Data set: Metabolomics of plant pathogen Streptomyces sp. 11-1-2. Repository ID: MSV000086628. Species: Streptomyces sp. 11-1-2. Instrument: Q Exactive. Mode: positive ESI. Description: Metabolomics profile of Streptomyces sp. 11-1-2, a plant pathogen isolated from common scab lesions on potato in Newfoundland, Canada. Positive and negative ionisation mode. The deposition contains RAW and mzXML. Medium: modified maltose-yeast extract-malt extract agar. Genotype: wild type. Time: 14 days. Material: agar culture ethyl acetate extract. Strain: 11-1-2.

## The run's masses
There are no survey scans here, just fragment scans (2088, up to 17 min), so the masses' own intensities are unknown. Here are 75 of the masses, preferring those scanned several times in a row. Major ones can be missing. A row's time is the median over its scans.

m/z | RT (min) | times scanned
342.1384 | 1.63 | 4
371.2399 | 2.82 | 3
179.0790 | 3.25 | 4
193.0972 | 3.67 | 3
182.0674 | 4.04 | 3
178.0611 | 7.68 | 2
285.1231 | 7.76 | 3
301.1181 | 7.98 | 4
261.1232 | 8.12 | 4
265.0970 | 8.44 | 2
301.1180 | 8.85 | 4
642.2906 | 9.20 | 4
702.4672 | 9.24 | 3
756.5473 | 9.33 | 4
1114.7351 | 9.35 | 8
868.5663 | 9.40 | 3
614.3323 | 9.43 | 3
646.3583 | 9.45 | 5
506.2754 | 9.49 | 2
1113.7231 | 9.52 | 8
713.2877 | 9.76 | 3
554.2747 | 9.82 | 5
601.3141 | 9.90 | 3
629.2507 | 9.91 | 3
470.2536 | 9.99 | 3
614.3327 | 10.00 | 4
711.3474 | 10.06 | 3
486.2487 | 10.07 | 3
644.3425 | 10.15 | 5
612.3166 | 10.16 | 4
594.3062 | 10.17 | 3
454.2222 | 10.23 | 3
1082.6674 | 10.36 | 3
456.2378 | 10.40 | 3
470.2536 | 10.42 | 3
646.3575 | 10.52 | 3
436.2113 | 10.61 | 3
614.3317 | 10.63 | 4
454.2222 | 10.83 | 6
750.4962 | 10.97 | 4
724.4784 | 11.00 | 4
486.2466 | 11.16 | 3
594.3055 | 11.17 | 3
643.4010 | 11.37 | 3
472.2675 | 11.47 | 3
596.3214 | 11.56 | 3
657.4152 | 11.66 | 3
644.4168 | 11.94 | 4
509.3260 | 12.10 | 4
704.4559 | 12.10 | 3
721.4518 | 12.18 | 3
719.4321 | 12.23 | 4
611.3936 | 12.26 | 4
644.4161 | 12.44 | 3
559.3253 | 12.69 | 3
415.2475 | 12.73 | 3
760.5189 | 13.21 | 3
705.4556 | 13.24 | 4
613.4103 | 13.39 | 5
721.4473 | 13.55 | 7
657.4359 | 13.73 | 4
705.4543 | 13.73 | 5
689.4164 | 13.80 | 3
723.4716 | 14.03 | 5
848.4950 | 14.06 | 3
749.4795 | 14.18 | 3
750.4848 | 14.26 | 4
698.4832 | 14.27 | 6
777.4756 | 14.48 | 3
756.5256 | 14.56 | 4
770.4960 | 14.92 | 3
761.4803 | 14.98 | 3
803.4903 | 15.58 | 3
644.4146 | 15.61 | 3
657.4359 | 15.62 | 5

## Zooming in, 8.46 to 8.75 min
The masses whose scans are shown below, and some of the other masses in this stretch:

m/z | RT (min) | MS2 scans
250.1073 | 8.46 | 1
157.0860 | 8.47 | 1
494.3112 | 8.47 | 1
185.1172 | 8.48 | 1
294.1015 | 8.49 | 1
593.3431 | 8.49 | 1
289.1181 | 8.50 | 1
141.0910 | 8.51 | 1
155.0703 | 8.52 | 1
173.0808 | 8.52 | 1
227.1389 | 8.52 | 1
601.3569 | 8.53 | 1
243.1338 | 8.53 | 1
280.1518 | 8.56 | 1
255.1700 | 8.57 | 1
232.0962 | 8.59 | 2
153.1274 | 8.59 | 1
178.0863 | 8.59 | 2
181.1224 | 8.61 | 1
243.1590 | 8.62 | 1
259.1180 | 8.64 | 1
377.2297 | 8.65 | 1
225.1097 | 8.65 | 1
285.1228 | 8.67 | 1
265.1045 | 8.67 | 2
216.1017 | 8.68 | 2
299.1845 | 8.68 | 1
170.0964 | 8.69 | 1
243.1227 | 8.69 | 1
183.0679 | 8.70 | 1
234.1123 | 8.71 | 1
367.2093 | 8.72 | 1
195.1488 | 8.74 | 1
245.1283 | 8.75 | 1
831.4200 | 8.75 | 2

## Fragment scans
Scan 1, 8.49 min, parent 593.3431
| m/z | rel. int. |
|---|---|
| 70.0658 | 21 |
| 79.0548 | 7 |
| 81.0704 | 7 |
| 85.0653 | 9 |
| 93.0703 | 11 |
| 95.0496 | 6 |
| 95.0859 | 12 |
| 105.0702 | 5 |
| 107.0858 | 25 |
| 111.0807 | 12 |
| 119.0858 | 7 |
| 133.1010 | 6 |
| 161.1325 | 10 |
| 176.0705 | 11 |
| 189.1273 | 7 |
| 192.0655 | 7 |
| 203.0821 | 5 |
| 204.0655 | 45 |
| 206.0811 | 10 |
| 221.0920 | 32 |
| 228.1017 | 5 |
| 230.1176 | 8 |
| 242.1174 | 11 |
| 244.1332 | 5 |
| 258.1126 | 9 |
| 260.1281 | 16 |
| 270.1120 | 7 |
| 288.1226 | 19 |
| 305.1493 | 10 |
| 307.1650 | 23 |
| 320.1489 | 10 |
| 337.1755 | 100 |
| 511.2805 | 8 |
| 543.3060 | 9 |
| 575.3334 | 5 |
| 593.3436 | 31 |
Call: Likely formula C31H48N2O9 ([M+H]+, ion C31H49N2O9+).
Fragment ions:
  70.0658 = C4H8N+
  79.0548 = C6H7+
  81.0704 = C6H9+
  85.0653 = C5H9O+
  93.0703 = C7H9+
  95.0496 = C6H7O+
  95.0859 = C7H11+
  105.0702 = C8H9+
  107.0858 = C8H11+
  111.0807 = C7H11O+
  119.0858 = C9H11+
  133.1010 = C10H13+
  161.1325 = C12H17+
  176.0705 = C10H10NO2+
  189.1273 = C13H17O+
  192.0655 = C10H10NO3+
  203.0821 = C11H11N2O2+
  204.0655 = C11H10NO3+
  206.0811 = C11H12NO3+
  221.0920 = C11H13N2O3+
  228.1017 = C14H14NO2+
  230.1176 = C14H16NO2+
  242.1174 = C15H16NO2+
  244.1332 = C15H18NO2+
  258.1126 = C15H16NO3+
  260.1281 = C15H18NO3+
  305.1493 = C16H21N2O4+
  307.1650 = C16H23N2O4+
  320.1489 = C17H22NO5+
  337.1755 = C17H25N2O5+
  511.2805 = C29H39N2O6+
  543.3060 = C30H43N2O7+
  575.3334 = C31H47N2O8+ (H2O lost)
  593.3436 = C31H49N2O9+ (precursor)

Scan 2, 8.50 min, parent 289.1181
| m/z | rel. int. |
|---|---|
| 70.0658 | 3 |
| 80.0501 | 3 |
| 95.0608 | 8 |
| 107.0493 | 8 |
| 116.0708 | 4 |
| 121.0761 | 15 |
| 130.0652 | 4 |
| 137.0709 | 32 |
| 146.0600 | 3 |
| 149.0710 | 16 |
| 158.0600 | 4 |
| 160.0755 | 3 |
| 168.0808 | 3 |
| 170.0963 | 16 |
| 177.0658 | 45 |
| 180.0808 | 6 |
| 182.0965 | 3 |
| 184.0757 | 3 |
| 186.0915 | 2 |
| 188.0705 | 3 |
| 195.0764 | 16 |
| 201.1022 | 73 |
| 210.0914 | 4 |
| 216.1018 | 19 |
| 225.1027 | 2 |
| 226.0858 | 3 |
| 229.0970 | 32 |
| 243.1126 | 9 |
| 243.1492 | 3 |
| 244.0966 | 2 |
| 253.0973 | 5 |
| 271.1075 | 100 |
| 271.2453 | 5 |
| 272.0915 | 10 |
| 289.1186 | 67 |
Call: Likely formula C15H16N2O4 ([M+H]+, ion C15H17N2O4+).
Fragment ions:
  95.0608 = C5H7N2+
  107.0493 = C7H7O+
  121.0761 = C7H9N2+
  137.0709 = C7H9N2O+
  149.0710 = C8H9N2O+
  158.0600 = C10H8NO+
  170.0963 = C12H12N+
  177.0658 = C9H9N2O2+
  180.0808 = C13H10N+
  195.0764 = C9H11N2O3+ (C6H6O lost)
  201.1022 = C12H13N2O+ (C3H4O3 lost)
  210.0914 = C14H12NO+ (CH5NO3 lost)
  216.1018 = C13H14NO2+ (C2H3NO2 lost)
  229.0970 = C13H13N2O2+ (C2H4O2 lost)
  243.1126 = C14H15N2O2+ (CH2O2 lost)
  253.0973 = C15H13N2O2+ (2 H2O lost)
  271.1075 = C15H15N2O3+ (H2O lost)
  272.0915 = C15H14NO4+ (NH3 lost)
  289.1186 = C15H17N2O4+ (precursor)

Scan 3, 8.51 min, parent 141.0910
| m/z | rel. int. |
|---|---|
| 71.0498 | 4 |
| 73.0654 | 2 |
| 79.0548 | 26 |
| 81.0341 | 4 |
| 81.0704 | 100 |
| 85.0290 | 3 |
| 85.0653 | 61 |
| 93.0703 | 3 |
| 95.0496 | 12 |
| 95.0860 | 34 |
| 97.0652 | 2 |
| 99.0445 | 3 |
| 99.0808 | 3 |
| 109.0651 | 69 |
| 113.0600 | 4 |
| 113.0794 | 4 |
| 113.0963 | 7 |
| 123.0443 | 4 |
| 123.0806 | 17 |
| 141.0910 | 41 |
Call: Composition C8H13O2+; not identified further.
Fragment ions:
  79.0548 = C6H7+ (C2H6O2 lost)
  81.0704 = C6H9+ (C2H4O2 lost)
  85.0653 = C5H9O+ (C3H4O lost)
  95.0496 = C6H7O+ (C2H6O lost)
  95.0860 = C7H11+ (CH2O2 lost)
  109.0651 = C7H9O+ (CH4O lost)
  113.0600 = C6H9O2+ (C2H4 lost)
  113.0963 = C7H13O+ (CO lost)
  123.0806 = C8H11O+ (H2O lost)
  141.0910 = C8H13O2+ (precursor)

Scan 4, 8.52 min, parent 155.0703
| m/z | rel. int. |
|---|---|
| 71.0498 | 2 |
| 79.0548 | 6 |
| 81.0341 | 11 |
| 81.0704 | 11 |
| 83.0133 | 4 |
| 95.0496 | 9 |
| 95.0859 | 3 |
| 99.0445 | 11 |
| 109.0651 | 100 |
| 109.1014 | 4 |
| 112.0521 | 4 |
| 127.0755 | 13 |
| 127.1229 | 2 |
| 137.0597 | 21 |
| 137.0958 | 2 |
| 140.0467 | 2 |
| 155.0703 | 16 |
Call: Composition C8H11O3+; not identified further.
Fragment ions:
  79.0548 = C6H7+ (C2H4O3 lost)
  81.0341 = C5H5O+ (C3H6O2 lost)
  81.0704 = C6H9+ (C2H2O3 lost)
  83.0133 = C4H3O2+ (C4H8O lost)
  95.0496 = C6H7O+ (C2H4O2 lost)
  99.0445 = C5H7O2+ (C3H4O lost)
  109.0651 = C7H9O+ (CH2O2 lost)
  127.0755 = C7H11O2+ (CO lost)
  137.0597 = C8H9O2+ (H2O lost)
  155.0703 = C8H11O3+ (precursor)

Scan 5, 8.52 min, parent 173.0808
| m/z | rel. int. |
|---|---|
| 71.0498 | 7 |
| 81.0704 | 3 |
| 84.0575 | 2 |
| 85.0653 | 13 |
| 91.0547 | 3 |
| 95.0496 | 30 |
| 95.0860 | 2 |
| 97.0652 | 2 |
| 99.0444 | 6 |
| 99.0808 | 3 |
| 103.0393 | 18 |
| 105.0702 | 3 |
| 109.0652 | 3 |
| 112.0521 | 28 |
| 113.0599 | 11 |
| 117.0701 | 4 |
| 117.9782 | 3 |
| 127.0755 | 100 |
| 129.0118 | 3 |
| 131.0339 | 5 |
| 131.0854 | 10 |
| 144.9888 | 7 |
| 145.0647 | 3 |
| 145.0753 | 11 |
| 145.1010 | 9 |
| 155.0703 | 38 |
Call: Likely formula C8H12O4 ([M+H]+, ion C8H13O4+).
Fragment ions:
  71.0498 = C4H7O+
  85.0653 = C5H9O+ (C3H4O3 lost)
  95.0496 = C6H7O+ (C2H6O3 lost)
  99.0444 = C5H7O2+ (C3H6O2 lost)
  103.0393 = C4H7O3+ (C4H6O lost)
  113.0599 = C6H9O2+ (C2H4O2 lost)
  127.0755 = C7H11O2+ (CH2O2 lost)
  131.0339 = C5H7O4+ (C3H6 lost)
  155.0703 = C8H11O3+ (H2O lost)

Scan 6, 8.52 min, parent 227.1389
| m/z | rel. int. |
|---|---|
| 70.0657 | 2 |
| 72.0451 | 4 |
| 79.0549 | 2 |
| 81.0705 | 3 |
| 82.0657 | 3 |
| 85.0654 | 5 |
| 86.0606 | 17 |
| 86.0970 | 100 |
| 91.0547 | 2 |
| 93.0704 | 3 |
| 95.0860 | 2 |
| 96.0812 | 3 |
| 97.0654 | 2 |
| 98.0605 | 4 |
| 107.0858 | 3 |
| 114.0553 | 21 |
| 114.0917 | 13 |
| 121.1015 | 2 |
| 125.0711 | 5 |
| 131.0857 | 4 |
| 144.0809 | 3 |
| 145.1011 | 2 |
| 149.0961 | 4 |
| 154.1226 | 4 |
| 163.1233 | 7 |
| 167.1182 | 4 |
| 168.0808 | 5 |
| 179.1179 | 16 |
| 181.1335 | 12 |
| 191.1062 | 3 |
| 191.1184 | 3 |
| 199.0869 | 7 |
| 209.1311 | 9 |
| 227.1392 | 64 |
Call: Likely formula C11H18N2O3 ([M+H]+, ion C11H19N2O3+).
Fragment ions:
  85.0654 = C5H9O+
  86.0606 = C4H8NO+
  86.0970 = C5H12N+
  114.0553 = C5H8NO2+
  114.0917 = C6H12NO+
  125.0711 = C6H9N2O+
  154.1226 = C9H16NO+ (C2H3NO2 lost)
  163.1233 = C10H15N2+ (CH2O2 + H2O lost)
  167.1182 = C9H15N2O+ (C2H4O2 lost)
  179.1179 = C10H15N2O+ (CH4O2 lost)
  181.1335 = C10H17N2O+ (CH2O2 lost)
  227.1392 = C11H19N2O3+ (precursor)
Candidates for C11H18N2O3 [M+H]+, with the chance of each:
  CC(C)CC1NC(=O)C2C(O)CCN2C1=O (0.07)
  cyclo(L-Leu-L-4-Hyp), CC(C)CC1NC(=O)C2CC(O)CN2C1=O (0.06)
  CC(C)CC1N=C(O)C2CCC(O)N2C1=O (0.04)
  something else (0.83)

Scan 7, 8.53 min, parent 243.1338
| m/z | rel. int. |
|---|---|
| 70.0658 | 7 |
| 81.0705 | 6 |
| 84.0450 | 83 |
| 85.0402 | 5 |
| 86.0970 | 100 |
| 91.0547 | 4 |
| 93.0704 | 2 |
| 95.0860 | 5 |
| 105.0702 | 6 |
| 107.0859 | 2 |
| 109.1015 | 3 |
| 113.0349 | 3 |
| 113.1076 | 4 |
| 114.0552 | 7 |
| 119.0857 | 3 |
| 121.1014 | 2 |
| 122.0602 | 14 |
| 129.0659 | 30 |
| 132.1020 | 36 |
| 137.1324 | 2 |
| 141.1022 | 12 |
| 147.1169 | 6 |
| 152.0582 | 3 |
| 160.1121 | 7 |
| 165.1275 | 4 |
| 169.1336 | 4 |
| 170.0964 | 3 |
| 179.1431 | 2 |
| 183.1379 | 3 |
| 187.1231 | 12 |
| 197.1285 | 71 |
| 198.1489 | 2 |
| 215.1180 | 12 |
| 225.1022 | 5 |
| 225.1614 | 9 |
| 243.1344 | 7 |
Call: Composition C11H19N2O4+; not identified further.
Fragment ions:
  70.0658 = C4H8N+
  81.0705 = C6H9+
  84.0450 = C4H6NO+
  85.0402 = C3H5N2O+
  86.0970 = C5H12N+
  91.0547 = C7H7+
  95.0860 = C7H11+
  105.0702 = C8H9+
  114.0552 = C5H8NO2+
  122.0602 = C7H8NO+
  129.0659 = C5H9N2O2+
  132.1020 = C6H14NO2+
  141.1022 = C7H13N2O+
  197.1285 = C10H17N2O2+ (CH2O2 lost)
  243.1344 = C11H19N2O4+ (precursor)

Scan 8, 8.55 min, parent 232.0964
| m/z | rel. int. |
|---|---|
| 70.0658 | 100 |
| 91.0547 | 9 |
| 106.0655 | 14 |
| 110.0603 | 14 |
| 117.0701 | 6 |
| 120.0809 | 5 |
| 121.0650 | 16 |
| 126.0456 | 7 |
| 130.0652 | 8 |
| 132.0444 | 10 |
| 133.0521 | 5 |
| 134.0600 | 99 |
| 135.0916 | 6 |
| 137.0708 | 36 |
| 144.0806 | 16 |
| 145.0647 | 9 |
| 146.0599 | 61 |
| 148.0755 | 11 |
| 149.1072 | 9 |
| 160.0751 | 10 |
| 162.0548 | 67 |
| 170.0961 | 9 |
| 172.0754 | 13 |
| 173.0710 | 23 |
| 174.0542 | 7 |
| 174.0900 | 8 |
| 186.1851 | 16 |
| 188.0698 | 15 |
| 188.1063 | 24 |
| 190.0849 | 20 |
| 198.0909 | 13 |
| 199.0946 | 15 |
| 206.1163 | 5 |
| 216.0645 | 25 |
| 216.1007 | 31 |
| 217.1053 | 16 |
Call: Tentative composition C13H14NO3+. This spectrum alone may not be enough to confirm it.
Fragment ions:
  70.0658 = C4H8N+
  91.0547 = C7H7+
  106.0655 = C7H8N+
  110.0603 = C6H8NO+
  117.0701 = C9H9+
  120.0809 = C8H10N+
  121.0650 = C8H9O+
  130.0652 = C9H8N+
  132.0444 = C8H6NO+
  134.0600 = C8H8NO+ (C5H6O2 lost)
  144.0806 = C10H10N+ (C3H4O3 lost)
  145.0647 = C10H9O+ (C3H5NO2 lost)
  146.0599 = C9H8NO+ (C4H6O2 lost)
  148.0755 = C9H10NO+ (C4H4O2 lost)
  160.0751 = C10H10NO+ (C3H4O2 lost)
  162.0548 = C9H8NO2+ (C4H6O lost)
  170.0961 = C12H12N+ (CH2O3 lost)
  172.0754 = C11H10NO+ (C2H4O2 lost)
Candidates for C13H13NO3 [M+H]+, with the chance of each:
  2-(1,3,4,9-tetrahydropyrano[3,4-b]indol-1-yl)acetic acid, O=C(O)CC1OCCc2c1[nH]c1ccccc21 (0.22)
  1,3,4,9-tetrahydropyrano[3,4-b]indol-1-yl acetate, CC(=O)OC1OCCc2c1[nH]c1ccccc21 (0.06)
  something else (0.72)

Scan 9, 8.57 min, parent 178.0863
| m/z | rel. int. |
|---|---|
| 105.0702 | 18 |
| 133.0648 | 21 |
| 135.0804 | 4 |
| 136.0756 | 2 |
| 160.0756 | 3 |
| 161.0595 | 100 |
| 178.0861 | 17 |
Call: Composition C10H12NO2+; not identified further.
Fragment ions:
  105.0702 = C8H9+ (C2H3NO2 lost)
  133.0648 = C9H9O+ (CH3NO lost)
  161.0595 = C10H9O2+ (NH3 lost)
  178.0861 = C10H12NO2+ (precursor)

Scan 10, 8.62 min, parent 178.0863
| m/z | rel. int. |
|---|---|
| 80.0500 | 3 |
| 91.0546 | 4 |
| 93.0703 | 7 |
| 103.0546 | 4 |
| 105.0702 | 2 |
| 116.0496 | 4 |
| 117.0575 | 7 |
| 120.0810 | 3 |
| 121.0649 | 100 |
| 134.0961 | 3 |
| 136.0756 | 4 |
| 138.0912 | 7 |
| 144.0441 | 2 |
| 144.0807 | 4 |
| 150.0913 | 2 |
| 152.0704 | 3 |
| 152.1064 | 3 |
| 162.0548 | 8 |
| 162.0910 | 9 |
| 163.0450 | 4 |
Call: Tentatively N-Acetyldopamine, CC(=O)NCCc1ccc(O)c(O)c1 or a related isomer (C10H13NO3, [M+H-H2O]+).
Fragment ions:
  93.0703 = C7H9+ (C3H3NO2 lost)
  116.0496 = C8H6N+ (C2H6O2 lost)
  121.0649 = C8H9O+ (C2H3NO lost)
  162.0548 = C9H8NO2+ (CH4 lost)
Candidates for C10H13NO3 [M+H-H2O]+, with the chance of each:
  N-Acetyldopamine, CC(=O)NCCc1ccc(O)c(O)c1 (0.31)
  2-hydroxy-N-[2-(4-hydroxyphenyl)ethyl]acetamide, O=C(CO)NCCc1ccc(O)cc1 (in silico) (0.03)
  something else (0.66)

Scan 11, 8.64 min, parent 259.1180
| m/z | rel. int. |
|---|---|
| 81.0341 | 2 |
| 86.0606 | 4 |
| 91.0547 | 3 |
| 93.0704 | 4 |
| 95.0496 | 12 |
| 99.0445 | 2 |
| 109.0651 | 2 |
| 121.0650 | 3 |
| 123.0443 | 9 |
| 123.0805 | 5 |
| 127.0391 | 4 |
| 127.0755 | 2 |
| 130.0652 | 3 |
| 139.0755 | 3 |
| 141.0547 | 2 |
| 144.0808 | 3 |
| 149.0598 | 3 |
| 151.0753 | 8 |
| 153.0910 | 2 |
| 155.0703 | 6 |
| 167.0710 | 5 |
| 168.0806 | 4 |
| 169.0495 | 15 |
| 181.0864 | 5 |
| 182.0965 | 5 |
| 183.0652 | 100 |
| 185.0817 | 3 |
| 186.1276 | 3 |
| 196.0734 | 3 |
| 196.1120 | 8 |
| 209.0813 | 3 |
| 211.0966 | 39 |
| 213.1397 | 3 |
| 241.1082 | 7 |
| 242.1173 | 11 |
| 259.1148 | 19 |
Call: Best formula C12H18O6 as [M+H]+; not identified further.
Fragment ions:
  95.0496 = C6H7O+
  123.0443 = C7H7O2+
  123.0805 = C8H11O+
  127.0391 = C6H7O3+
  151.0753 = C9H11O2+
  155.0703 = C8H11O3+
  167.0710 = C9H11O3+ (C3H8O3 lost)
  169.0495 = C8H9O4+ (C4H10O2 lost)
  181.0864 = C10H13O3+ (C2H6O3 lost)
  183.0652 = C9H11O4+ (C3H8O2 lost)
  211.0966 = C11H15O4+ (CH4O2 lost)
  241.1082 = C12H17O5+ (H2O lost)

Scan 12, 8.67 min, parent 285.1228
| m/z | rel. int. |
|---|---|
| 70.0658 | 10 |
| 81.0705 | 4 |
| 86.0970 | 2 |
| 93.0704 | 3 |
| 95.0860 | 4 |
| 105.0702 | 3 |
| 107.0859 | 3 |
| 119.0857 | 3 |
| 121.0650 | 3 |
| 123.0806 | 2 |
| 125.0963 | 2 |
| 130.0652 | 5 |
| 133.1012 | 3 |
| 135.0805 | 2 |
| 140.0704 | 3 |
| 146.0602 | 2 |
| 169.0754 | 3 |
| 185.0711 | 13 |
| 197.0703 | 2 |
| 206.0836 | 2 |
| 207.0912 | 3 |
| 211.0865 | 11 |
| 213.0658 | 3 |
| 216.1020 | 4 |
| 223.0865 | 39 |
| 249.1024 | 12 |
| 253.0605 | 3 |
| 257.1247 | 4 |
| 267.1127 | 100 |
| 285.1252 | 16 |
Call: Likely formula C16H16N2O3 ([M+H]+, ion C16H17N2O3+).
Fragment ions:
  70.0658 = C4H8N+
  130.0652 = C9H8N+
  185.0711 = C11H9N2O+
  211.0865 = C13H11N2O+ (C3H6O2 lost)
  223.0865 = C14H11N2O+ (C2H6O2 lost)
  249.1024 = C16H13N2O+ (2 H2O lost)
  267.1127 = C16H15N2O2+ (H2O lost)
  285.1252 = C16H17N2O3+ (precursor)

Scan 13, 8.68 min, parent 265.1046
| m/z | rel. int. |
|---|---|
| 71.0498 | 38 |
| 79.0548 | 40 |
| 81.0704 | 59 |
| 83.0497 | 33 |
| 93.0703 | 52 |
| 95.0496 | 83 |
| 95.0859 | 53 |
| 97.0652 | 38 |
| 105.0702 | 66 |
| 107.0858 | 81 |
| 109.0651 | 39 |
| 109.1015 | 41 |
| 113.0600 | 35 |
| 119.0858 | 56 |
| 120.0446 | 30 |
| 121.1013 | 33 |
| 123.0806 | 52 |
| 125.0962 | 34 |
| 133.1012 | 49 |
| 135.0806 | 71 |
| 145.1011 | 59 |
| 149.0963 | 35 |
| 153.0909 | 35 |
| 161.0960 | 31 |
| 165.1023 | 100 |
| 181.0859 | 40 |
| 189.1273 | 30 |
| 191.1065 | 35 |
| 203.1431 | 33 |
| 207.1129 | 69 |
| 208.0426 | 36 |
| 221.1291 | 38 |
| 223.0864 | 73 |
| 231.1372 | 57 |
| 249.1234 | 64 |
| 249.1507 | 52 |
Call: Tentative composition C12H18NaO5+. This ion alone may not settle the call.
Fragment ions:
  71.0498 = C4H7O+
  79.0548 = C6H7+
  81.0704 = C6H9+
  83.0497 = C5H7O+
  93.0703 = C7H9+
  95.0496 = C6H7O+
  95.0859 = C7H11+
  97.0652 = C6H9O+
  105.0702 = C8H9+
  107.0858 = C8H11+
  109.0651 = C7H9O+
  109.1015 = C8H13+
  113.0600 = C6H9O2+
  119.0858 = C9H11+
  121.1013 = C9H13+
  123.0806 = C8H11O+
  125.0962 = C8H13O+
  133.1012 = C10H13+
  135.0806 = C9H11O+
  145.1011 = C11H13+
  149.0963 = C10H13O+
  153.0909 = C9H13O2+
  161.0960 = C11H13O+
  181.0859 = C10H13O3+ (C2H5NaO2 lost)
  191.1065 = C12H15O2+

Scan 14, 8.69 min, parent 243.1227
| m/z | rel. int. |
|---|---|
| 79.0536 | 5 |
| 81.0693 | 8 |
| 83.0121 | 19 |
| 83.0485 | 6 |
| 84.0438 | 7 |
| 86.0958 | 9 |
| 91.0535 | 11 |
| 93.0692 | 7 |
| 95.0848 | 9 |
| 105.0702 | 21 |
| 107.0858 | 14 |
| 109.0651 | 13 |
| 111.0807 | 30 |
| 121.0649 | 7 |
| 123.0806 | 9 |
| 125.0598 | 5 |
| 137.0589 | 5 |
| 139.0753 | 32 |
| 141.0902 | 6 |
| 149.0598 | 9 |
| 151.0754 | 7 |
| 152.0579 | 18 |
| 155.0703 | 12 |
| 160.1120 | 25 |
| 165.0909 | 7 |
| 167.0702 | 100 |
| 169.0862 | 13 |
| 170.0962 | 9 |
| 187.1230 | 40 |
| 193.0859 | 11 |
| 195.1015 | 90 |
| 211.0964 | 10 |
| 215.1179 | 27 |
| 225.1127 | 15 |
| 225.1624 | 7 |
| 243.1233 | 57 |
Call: Likely formula C12H18O5 ([M+H]+, ion C12H19O5+).
Fragment ions:
  79.0536 = C6H7+
  81.0693 = C6H9+
  83.0121 = C4H3O2+
  83.0485 = C5H7O+
  91.0535 = C7H7+
  93.0692 = C7H9+
  95.0848 = C7H11+
  105.0702 = C8H9+
  107.0858 = C8H11+
  109.0651 = C7H9O+
  111.0807 = C7H11O+
  121.0649 = C8H9O+
  123.0806 = C8H11O+
  125.0598 = C7H9O2+
  139.0753 = C8H11O2+
  149.0598 = C9H9O2+
  151.0754 = C9H11O2+ (C3H8O3 lost)
  155.0703 = C8H11O3+ (C4H8O2 lost)
  165.0909 = C10H13O2+ (C2H6O3 lost)
  167.0702 = C9H11O3+ (C3H8O2 lost)
  169.0862 = C9H13O3+ (C3H6O2 lost)
  193.0859 = C11H13O3+
  195.1015 = C11H15O3+ (CH4O2 lost)
  211.0964 = C11H15O4+ (CH4O lost)
  225.1127 = C12H17O4+ (H2O lost)
  243.1233 = C12H19O5+ (precursor)

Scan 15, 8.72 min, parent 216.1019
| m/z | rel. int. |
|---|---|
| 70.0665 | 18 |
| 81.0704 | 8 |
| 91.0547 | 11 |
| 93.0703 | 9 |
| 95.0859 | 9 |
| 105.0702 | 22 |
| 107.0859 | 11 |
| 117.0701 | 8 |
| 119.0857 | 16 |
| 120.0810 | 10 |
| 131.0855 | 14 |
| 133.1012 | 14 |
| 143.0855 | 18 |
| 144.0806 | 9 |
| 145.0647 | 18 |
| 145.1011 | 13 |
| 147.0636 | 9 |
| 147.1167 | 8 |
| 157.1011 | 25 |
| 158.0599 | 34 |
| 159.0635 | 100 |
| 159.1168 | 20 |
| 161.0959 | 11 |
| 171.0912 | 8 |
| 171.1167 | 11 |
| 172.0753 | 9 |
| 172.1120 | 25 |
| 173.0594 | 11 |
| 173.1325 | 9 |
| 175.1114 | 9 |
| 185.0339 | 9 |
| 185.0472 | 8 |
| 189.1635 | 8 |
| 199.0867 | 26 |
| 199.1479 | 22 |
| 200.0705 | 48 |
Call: Composition C13H14NO2+; not identified further. This scan alone may not settle the call.
Fragment ions:
  81.0704 = C6H9+
  91.0547 = C7H7+
  93.0703 = C7H9+
  95.0859 = C7H11+
  105.0702 = C8H9+
  107.0859 = C8H11+
  117.0701 = C9H9+ (C4H5NO2 lost)
  119.0857 = C9H11+ (C4H3NO2 lost)
  120.0810 = C8H10N+ (C5H4O2 lost)
  131.0855 = C10H11+ (C3H3NO2 lost)
  133.1012 = C10H13+ (C3HNO2 lost)
  143.0855 = C11H11+ (C2H3NO2 lost)
  144.0806 = C10H10N+ (C3H4O2 lost)
  145.0647 = C10H9O+ (C3H5NO lost)
  145.1011 = C11H13+ (C2HNO2 lost)
  157.1011 = C12H13+ (CHNO2 lost)
  158.0599 = C10H8NO+ (C3H6O lost)
  161.0959 = C11H13O+ (C2HNO lost)
  172.0753 = C11H10NO+ (C2H4O lost)
  172.1120 = C12H14N+ (CO2 lost)
  173.0594 = C11H9O2+ (C2H5N lost)
  200.0705 = C12H10NO2+ (CH4 lost)

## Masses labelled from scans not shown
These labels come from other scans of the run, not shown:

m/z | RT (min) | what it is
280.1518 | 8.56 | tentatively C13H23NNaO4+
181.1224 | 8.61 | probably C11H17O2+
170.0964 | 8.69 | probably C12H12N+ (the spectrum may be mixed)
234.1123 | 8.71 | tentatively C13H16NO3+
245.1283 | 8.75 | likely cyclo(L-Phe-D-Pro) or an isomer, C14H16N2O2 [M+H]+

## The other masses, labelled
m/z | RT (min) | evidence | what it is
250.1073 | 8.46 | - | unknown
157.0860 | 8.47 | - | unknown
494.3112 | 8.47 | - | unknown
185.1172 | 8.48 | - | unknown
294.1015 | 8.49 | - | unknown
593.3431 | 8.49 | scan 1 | probably C31H48N2O9 [M+H]+
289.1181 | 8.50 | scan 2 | probably C15H16N2O4 [M+H]+
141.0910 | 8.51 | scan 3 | C8H13O2+
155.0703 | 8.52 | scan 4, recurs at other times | C8H11O3+ (perhaps background, or a peak's tail)
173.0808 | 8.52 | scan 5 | probably C8H12O4 [M+H]+
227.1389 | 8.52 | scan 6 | probably C11H18N2O3 [M+H]+
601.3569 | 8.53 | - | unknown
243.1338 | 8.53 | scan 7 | C11H19N2O4+
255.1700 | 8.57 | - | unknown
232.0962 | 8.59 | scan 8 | tentatively C13H14NO3+
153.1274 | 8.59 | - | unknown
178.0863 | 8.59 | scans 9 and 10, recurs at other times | tentatively N-Acetyldopamine or an isomer, C10H13NO3 [M+H-H2O]+ (perhaps background, or a peak's tail)
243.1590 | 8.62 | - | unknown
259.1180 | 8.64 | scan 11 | probably C12H18O6 [M+H]+
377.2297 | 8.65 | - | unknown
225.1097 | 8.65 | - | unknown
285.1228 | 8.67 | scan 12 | probably C16H16N2O3 [M+H]+
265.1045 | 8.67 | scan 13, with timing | probably [M+Na]+ of the molecule that gives 243.1227 (C12H18O5)
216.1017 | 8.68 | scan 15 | probably C13H14NO2+
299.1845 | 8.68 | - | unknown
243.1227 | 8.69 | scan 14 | probably C12H18O5 [M+H]+
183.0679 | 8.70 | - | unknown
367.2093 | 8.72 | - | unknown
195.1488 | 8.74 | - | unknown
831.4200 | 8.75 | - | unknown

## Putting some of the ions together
- At 8.69 min, 2 masses probably come from one molecule, C12H18O5: 243.1227 [M+H]+ and 265.1045 [M+Na]+.